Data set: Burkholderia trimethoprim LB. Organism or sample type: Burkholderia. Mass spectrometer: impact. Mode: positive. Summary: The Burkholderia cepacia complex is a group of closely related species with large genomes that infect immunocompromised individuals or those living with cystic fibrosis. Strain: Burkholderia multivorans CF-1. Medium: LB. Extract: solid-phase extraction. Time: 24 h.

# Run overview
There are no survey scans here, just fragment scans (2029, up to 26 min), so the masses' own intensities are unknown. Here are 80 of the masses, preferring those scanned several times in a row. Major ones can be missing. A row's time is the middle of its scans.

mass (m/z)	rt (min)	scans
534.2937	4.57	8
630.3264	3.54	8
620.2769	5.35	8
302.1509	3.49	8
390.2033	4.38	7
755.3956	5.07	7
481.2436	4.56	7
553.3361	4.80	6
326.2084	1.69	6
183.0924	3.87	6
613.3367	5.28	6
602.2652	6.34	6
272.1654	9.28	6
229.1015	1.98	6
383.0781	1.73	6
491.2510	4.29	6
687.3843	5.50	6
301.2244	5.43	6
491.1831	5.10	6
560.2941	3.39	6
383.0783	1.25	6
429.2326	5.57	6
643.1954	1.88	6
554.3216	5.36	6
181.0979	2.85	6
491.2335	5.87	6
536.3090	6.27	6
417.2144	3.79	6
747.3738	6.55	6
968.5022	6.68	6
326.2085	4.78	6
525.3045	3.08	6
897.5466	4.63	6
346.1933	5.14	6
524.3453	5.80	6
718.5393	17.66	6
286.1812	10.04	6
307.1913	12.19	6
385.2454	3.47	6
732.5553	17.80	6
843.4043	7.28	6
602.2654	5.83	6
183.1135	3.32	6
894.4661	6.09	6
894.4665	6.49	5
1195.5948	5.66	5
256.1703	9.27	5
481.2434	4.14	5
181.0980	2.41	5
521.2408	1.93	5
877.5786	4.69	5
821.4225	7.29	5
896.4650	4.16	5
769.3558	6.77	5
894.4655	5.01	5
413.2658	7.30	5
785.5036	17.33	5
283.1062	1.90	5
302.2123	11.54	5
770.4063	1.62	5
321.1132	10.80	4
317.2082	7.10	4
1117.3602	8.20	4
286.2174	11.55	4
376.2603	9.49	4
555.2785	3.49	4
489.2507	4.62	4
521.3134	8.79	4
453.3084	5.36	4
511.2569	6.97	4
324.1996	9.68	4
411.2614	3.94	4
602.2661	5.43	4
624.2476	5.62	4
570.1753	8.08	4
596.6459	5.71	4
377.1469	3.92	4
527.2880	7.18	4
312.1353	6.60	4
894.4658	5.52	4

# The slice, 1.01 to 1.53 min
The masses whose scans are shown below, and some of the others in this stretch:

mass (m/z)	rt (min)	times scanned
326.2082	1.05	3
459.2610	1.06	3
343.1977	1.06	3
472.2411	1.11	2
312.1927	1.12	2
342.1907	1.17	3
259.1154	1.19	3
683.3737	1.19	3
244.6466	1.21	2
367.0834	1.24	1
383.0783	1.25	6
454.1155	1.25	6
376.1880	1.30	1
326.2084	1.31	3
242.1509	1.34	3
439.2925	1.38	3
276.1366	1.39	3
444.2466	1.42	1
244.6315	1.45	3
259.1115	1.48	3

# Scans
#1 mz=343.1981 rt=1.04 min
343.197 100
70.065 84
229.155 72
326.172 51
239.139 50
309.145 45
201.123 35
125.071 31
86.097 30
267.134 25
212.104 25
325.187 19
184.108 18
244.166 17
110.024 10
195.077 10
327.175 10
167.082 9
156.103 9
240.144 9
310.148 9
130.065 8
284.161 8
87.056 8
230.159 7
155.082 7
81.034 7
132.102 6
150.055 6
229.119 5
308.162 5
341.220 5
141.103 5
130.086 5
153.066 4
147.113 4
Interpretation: Formula C15H26N4O5 ([M+H]+), rings plus double bonds: 5. No structure assigned.
Fragment ions: 70.065 = C4H8N+; 81.034 = C5H5O+; 86.097 = C5H12N+; 87.056 = C3H7N2O+; 110.024 = C5H4NO2+; 125.071 = C6H9N2O+; 130.065 = C9H8N+; 130.086 = C6H12NO2+; 132.102 = C6H14NO2+; 141.103 = C7H13N2O+; 147.113 = C6H15N2O2+; 150.055 = C8H8NO2+; 153.066 = C7H9N2O2+; 155.082 = C7H11N2O2+; 156.103 = C8H14NO2+; 167.082 = C8H11N2O2+; 184.108 = C8H14N3O2+; 195.077 = C9H11N2O3+; 201.123 = C9H17N2O3+; 212.104 = C9H14N3O3+; 229.119 = C10H17N2O4+; 229.155 = C11H21N2O3+; 239.139 = C12H19N2O3+; 244.166 = C11H22N3O3+ loss of C4H5NO2; 267.134 = C13H19N2O4+ loss of C2H8N2O; 284.161 = C13H22N3O4+ loss of C2H5NO; 308.162 = C15H22N3O4+ loss of H2O + NH3; 325.187 = C15H25N4O4+ loss of H2O; 326.172 = C15H24N3O5+ loss of NH3; 343.197 = C15H27N4O5+ (precursor)

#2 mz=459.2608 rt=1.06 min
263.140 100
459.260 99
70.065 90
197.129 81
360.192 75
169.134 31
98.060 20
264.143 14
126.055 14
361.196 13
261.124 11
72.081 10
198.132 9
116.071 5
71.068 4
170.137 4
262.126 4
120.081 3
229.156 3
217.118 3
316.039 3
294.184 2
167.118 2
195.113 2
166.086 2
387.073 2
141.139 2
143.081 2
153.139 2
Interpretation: C24H35N4O5+; most likely C24H34N4O5 as [M+H]+. No structure assigned. Estimated probability 1.00. Likely class: Polypeptides.
Fragment ions: 70.065 = C4H8N+; 72.081 = C4H10N+; 98.060 = C5H8NO+; 116.071 = C5H10NO2+; 126.055 = C6H8NO2+; 169.134 = C9H17N2O+; 197.129 = C10H17N2O2+; 261.124 = C14H17N2O3+; 263.140 = C14H19N2O3+; 360.192 = C19H26N3O4+ loss of C5H9NO; 459.260 = C24H35N4O5+ (precursor)
Possible structures for C24H34N4O5 [M+H]+ (probability): 22% CC(C)C(N)C(=O)N1CCCC1C(=O)N1CCCC1C(=O)NC(Cc1ccccc1)C(=O)O (in silico); 78% other

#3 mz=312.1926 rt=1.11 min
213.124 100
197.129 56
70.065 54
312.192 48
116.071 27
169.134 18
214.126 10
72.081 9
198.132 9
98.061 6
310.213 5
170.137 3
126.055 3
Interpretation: Val-pro-pro, C15H25N3O4, [M+H]+, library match (level 2). SMILES O=C(C(N)C(C)C)N1CCCC1C(=O)N1CCCC1C(=O)O.
Fragment ions: 70.065 = C4H8N+ pyrrolinium (proline/pyrrolidine immonium); 72.081 = C4H10N+ valine immonium; 116.071 = C5H10NO2+ (piece *N1CCCC1C(=O)O); 169.134 = C9H17N2O+ (piece *C1CCCN1C(=O)C(N)C(C)C); 197.129 = C10H17N2O2+ (piece *C(=O)C1CCCN1C(=O)C(N)C(C)C); 213.124 = C10H17N2O3+ (piece *N1CCCC1C(=O)N1CCCC1C(=O)O); 312.192 = C15H26N3O4+ (precursor)

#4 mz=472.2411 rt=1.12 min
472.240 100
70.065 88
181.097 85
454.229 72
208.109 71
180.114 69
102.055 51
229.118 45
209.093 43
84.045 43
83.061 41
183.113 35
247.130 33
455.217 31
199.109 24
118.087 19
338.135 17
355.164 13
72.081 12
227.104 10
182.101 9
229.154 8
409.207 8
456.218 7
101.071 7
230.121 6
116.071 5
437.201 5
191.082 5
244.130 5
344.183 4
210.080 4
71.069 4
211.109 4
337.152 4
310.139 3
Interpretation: C20H34N5O8+; most likely C20H33N5O8 as [M+H]+. No structure assigned. Estimated probability 0.98.
Fragment ions: 70.065 = C4H8N+; 72.081 = C4H10N+; 83.061 = C4H7N2+; 84.045 = C4H6NO+; 101.071 = C4H9N2O+; 102.055 = C4H8NO2+; 116.071 = C5H10NO2+; 118.087 = C5H12NO2+; 180.114 = C9H14N3O+; 181.097 = C9H13N2O2+; 183.113 = C9H15N2O2+; 191.082 = C10H11N2O2+; 199.109 = C9H15N2O3+; 208.109 = C10H14N3O2+; 209.093 = C10H13N2O3+; 211.109 = C10H15N2O3+; 227.104 = C10H15N2O4+; 229.118 = C10H17N2O4+; 244.130 = C10H18N3O4+; 247.130 = C10H19N2O5+; 338.135 = C15H20N3O6+; 344.183 = C15H26N3O6+; 472.240 = C20H34N5O8+ (precursor)
Possible structures for C20H33N5O8 [M+H]+ (probability): 12% CC(C)C(NC(=O)C(CCC(=O)O)NC(=O)C1CCCN1C(=O)C(N)CCC(N)=O)C(=O)O (in silico); 88% other

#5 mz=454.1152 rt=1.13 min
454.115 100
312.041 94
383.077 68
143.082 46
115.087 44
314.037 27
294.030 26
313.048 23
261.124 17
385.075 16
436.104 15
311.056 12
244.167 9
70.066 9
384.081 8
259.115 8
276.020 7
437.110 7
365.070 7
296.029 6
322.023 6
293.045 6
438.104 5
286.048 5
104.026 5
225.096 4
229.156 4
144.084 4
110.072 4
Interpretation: C17H26Cl2N3O7+; most likely C17H25Cl2N3O7 as [M+H]+. No structure assigned. Estimated probability 0.96.
Fragment ions: 70.066 = C4H8N+; 104.026 = C4H7ClN+; 110.072 = C5H8N3+; 115.087 = C5H11N2O+; 143.082 = C6H11N2O2+; 261.124 = C14H17N2O3+; 276.020 = C11H12Cl2NO3+; 286.048 = C12H13ClNO5+; 293.045 = C11H15Cl2N2O3+; 294.030 = C11H14Cl2NO4+; 296.029 = C8H11ClN3O7+; 311.056 = C14H14ClNO5+•; 312.041 = C11H16Cl2NO5+; 313.048 = C14H14ClO6+; 383.077 = C14H21Cl2N2O6+ loss of C3H5NO; 436.104 = C17H24Cl2N3O6+ loss of H2O; 454.115 = C17H26Cl2N3O7+ (precursor)
Possible structures for C17H25Cl2N3O7 [M+H]+ (probability): 9% CC(N)C(=O)NC(C)C(=O)NC1C2C(=C(O)OC1(C)C(Cl)Cl)C(=O)CC(O)C2O (in silico); 8% CC(N)C(=O)CC(NC1C2C(C(=O)CC(O)C2O)C(=O)OC1(C)C(Cl)Cl)C(N)=O; 83% other

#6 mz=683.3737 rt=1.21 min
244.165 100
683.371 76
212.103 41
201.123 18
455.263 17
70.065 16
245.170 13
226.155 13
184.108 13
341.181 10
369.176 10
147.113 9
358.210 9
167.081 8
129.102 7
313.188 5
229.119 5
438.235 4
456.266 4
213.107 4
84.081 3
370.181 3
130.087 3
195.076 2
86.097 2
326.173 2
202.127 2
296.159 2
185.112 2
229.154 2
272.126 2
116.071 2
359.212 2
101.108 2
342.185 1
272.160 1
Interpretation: C30H51N8O10+; most likely C30H50N8O10 as [M+H]+. No structure assigned. Estimated probability 0.99.
Fragment ions: 70.065 = C4H8N+; 129.102 = C6H13N2O+; 147.113 = C6H15N2O2+; 167.081 = C8H11N2O2+; 184.108 = C8H14N3O2+; 201.123 = C9H17N2O3+; 212.103 = C9H14N3O3+; 226.155 = C11H20N3O2+; 229.119 = C10H17N2O4+; 244.165 = C11H22N3O3+; 313.188 = C14H25N4O4+; 341.181 = C14H29O9+; 358.210 = C15H28N5O5+; 369.176 = C15H29O10+; 455.263 = C20H35N6O6+; 683.371 = C30H51N8O10+ (precursor)

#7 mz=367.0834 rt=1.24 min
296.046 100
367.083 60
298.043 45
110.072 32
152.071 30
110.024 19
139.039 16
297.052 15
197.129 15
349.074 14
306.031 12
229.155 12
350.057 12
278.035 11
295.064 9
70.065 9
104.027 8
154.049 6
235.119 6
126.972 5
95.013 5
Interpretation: C14H21Cl2N2O5+; most likely C14H20Cl2N2O5 as [M+H]+. No structure assigned. Estimated probability 0.94.
Fragment ions: 70.065 = C4H8N+; 95.013 = C5H3O2+; 104.027 = C4H7ClN+; 110.024 = C5H4NO2+; 126.972 = C3H5Cl2O+; 139.039 = C7H7O3+; 152.071 = C8H10NO2+; 197.129 = C10H17N2O2+; 229.155 = C11H21N2O3+; 278.035 = C11H14Cl2NO3+ loss of C3H7NO2; 296.046 = C11H16Cl2NO4+ loss of C3H5NO; 306.031 = C12H14Cl2NO4+ loss of C2H7NO; 349.074 = C14H19Cl2N2O4+ loss of H2O; 350.057 = C14H18Cl2NO5+ loss of NH3; 367.083 = C14H21Cl2N2O5+ (precursor)
Possible structures for C14H20Cl2N2O5 [M+H]+ (probability): 47% CC(N)C(=O)NC1C2CC(O)CC(O)=C2C(=O)OC1(C)C(Cl)Cl; 18% CC(N)C(=O)NC1C2C(=C(O)CCC2O)C(=O)OC1(C)C(Cl)Cl; 35% other

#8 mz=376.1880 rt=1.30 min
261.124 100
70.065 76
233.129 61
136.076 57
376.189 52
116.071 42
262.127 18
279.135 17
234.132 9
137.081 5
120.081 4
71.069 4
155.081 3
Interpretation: C19H26N3O5+; most likely C19H25N3O5 as [M+H]+. No structure assigned. Estimated probability 1.00.
Fragment ions: 70.065 = C4H8N+; 116.071 = C5H10NO2+; 120.081 = C8H10N+; 136.076 = C8H10NO+; 233.129 = C13H17N2O2+; 261.124 = C14H17N2O3+; 279.135 = C14H19N2O4+ loss of C5H7NO; 376.189 = C19H26N3O5+ (precursor)
Possible structures for C19H25N3O5 [M+H]+ (probability): 46% Pro-Tyr-Pro, O=C(NC(Cc1ccc(O)cc1)C(=O)N1CCCC1C(=O)O)C1CCCN1; 6% Tyr-Pro-Pro, NC(Cc1ccc(O)cc1)C(=O)N1CCCC1C(=O)N1CCCC1C(=O)O; 48% other

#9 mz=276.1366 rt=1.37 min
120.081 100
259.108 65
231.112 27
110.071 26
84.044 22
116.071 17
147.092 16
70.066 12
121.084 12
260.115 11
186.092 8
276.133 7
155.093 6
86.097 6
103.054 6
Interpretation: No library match. Formula: undetermined. Mass differences fit C5H7NO3 to 147.092. Low-mass fragments fit 147.092 C9H11N2+, 120.081 C8H10N+, 116.071 C5H10NO2+, 110.071 C5H8N3+, 103.054 C8H7+, 86.097 C5H12N+, 84.044 C4H6NO+, 70.066 C4H8N+. Commonly read as 120.081 (phenylalanine immonium), 110.071 (histidine immonium), 84.044 (glutamate or glutamine fragment), though other structures fit.

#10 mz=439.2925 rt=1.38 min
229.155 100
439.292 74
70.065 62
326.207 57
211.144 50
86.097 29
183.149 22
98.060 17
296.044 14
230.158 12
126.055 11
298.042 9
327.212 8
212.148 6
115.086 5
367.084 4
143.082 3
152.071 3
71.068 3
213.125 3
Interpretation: C22H39N4O5+; most likely C22H38N4O5 as [M+H]+. No structure assigned. Estimated probability 1.00.
Fragment ions: 70.065 = C4H8N+; 86.097 = C5H12N+; 98.060 = C5H8NO+; 115.086 = C5H11N2O+; 126.055 = C6H8NO2+; 183.149 = C10H19N2O+; 211.144 = C11H19N2O2+; 229.155 = C11H21N2O3+; 326.207 = C16H28N3O4+; 439.292 = C22H39N4O5+ (precursor)
Possible structures for C22H38N4O5 [M+H]+ (probability): 4% CCC(C)C(N)C(=O)N1CCCC1C(=O)N1CCCC1C(=O)NC(C(=O)O)C(C)CC (in silico); 4% CC(C)CC(N)C(=O)N1CCCC1C(=O)N1CCCC1C(=O)NC(CC(C)C)C(=O)O; 3% CCC(C)C(NC(=O)C1CCCN1C(=O)C1CCCN1C(=O)C(N)CC(C)C)C(=O)O (in silico); 89% other

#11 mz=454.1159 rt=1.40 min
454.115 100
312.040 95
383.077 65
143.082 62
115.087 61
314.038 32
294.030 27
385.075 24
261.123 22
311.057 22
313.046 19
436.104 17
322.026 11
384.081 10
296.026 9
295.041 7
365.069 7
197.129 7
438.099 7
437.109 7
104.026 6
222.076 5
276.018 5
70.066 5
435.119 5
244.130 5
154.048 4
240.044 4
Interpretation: C17H26Cl2N3O7+; most likely C17H25Cl2N3O7 as [M+H]+. No structure assigned. Estimated probability 0.97.
Fragment ions: 70.066 = C4H8N+; 104.026 = C4H7ClN+; 115.087 = C5H11N2O+; 143.082 = C6H11N2O2+; 197.129 = C10H17N2O2+; 222.076 = C11H12NO4+; 244.130 = C10H18N3O4+; 294.030 = C11H14Cl2NO4+; 295.041 = C14H13Cl2N2O+; 311.057 = C11H17Cl2N2O4+; 312.040 = C11H16Cl2NO5+; 322.026 = C12H14Cl2NO5+; 383.077 = C14H21Cl2N2O6+ loss of C3H5NO; 436.104 = C17H24Cl2N3O6+ loss of H2O; 454.115 = C17H26Cl2N3O7+ (precursor)
Possible structures for C17H25Cl2N3O7 [M+H]+ (probability): 11% CC(N)C(=O)CC(NC1C2C(C(=O)CC(O)C2O)C(=O)OC1(C)C(Cl)Cl)C(N)=O; 10% CC(N)C(=O)NC(C)C(=O)NC1C2C(=C(O)OC1(C)C(Cl)Cl)C(=O)CC(O)C2O (in silico); 79% other

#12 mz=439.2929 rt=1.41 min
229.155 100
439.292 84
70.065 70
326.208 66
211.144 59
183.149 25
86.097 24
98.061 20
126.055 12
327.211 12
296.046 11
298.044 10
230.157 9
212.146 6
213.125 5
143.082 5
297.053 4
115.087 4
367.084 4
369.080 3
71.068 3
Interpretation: C22H39N4O5+; most likely C22H38N4O5 as [M+H]+. No structure assigned. Estimated probability 1.00.
Fragment ions: 70.065 = C4H8N+; 86.097 = C5H12N+; 98.061 = C5H8NO+; 126.055 = C6H8NO2+; 143.082 = C6H11N2O2+; 183.149 = C10H19N2O+; 211.144 = C11H19N2O2+; 229.155 = C11H21N2O3+; 326.208 = C16H28N3O4+; 439.292 = C22H39N4O5+ (precursor)
Possible structures for C22H38N4O5 [M+H]+ (probability): 4% CCC(C)C(N)C(=O)N1CCCC1C(=O)N1CCCC1C(=O)NC(C(=O)O)C(C)CC (in silico); 4% CC(C)CC(N)C(=O)N1CCCC1C(=O)N1CCCC1C(=O)NC(CC(C)C)C(=O)O; 3% CCC(C)C(NC(=O)C1CCCN1C(=O)C1CCCN1C(=O)C(N)CC(C)C)C(=O)O (in silico); 89% other

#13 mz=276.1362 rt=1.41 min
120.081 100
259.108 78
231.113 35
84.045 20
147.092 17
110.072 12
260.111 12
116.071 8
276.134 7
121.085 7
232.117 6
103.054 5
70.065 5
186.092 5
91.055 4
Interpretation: Composition C14H18N3O3+; not identified further. Estimated probability 1.00.
Fragment ions: 70.065 = C4H8N+; 84.045 = C4H6NO+; 91.055 = C7H7+; 103.054 = C8H7+; 110.072 = C5H8N3+; 116.071 = C5H10NO2+; 120.081 = C8H10N+; 147.092 = C9H11N2+; 186.092 = C12H12NO+ loss of C2H6N2O2; 231.113 = C13H15N2O2+ loss of CH3NO; 259.108 = C14H15N2O3+ loss of NH3; 276.134 = C14H18N3O3+ (precursor)

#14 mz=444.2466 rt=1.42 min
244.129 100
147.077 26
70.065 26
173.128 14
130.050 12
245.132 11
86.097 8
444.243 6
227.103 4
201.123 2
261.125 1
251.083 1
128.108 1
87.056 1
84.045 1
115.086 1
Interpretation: C19H34N5O7+; most likely C19H33N5O7 as [M+H]+. No structure assigned. Estimated probability 0.98.
Fragment ions: 70.065 = C4H8N+; 86.097 = C5H12N+; 130.050 = C5H8NO3+; 147.077 = C5H11N2O3+; 173.128 = C8H17N2O2+; 227.103 = C10H15N2O4+; 244.129 = C10H18N3O4+; 444.243 = C19H34N5O7+ (precursor)
Possible structures for C19H33N5O7 [M+H]+ (probability): 13% CCC(C)C(NC(=O)C(N)CO)C(=O)N1CCCC1C(=O)NC(CCC(N)=O)C(=O)O (in silico); 6% CC(C)CC(NC(=O)C(N)CO)C(=O)N1CCCC1C(=O)NC(CCC(N)=O)C(=O)O (in silico); 81% other

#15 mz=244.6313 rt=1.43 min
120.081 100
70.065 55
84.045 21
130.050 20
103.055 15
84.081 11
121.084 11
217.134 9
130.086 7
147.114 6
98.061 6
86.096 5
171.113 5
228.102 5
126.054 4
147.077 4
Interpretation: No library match. Formula: undetermined.

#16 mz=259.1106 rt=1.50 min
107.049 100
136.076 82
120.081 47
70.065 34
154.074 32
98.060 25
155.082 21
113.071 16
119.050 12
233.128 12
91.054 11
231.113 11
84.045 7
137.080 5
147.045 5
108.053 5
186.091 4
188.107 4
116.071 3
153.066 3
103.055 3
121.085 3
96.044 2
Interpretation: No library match. Formula: undetermined. Low-mass fragments fit 136.076 C8H10NO+, 120.081 C8H10N+, 113.071 C5H9N2O+, 107.049 C7H7O+, 98.060 C5H8NO+, 91.054 C7H7+, 84.045 C4H6NO+, 70.065 C4H8N+. Commonly read as 136.076 (tyrosine immonium), 120.081 (phenylalanine immonium), 70.065 (proline immonium), though other structures fit.

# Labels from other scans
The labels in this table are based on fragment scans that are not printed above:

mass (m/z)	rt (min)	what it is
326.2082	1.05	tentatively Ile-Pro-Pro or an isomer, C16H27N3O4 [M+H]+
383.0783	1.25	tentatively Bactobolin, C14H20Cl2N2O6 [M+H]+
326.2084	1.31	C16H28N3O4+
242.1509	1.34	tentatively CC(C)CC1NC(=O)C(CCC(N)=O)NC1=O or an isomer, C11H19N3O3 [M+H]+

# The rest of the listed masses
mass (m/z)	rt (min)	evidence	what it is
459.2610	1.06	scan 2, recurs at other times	probably C24H34N4O5 [M+H]+ (perhaps background, or a peak's tail)
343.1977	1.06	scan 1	probably C15H26N4O5 [M+H]+
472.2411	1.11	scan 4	probably C20H33N5O8 [M+H]+
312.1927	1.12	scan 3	putatively Val-pro-pro, C15H25N3O4 [M+H]+
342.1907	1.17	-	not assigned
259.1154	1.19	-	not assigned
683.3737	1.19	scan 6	probably C30H50N8O10 [M+H]+
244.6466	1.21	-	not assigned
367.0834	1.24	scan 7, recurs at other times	probably C14H20Cl2N2O5 [M+H]+ (perhaps background, or a peak's tail)
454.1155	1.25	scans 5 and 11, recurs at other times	probably C17H25Cl2N3O7 [M+H]+ (perhaps background, or a peak's tail)
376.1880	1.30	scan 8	probably C19H25N3O5 [M+H]+
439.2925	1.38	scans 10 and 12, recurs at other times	probably C22H38N4O5 [M+H]+ (perhaps background, or a peak's tail)
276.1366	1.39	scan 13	C14H18N3O3+
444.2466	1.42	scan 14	probably C19H33N5O7 [M+H]+
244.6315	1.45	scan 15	not assigned
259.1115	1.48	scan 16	not assigned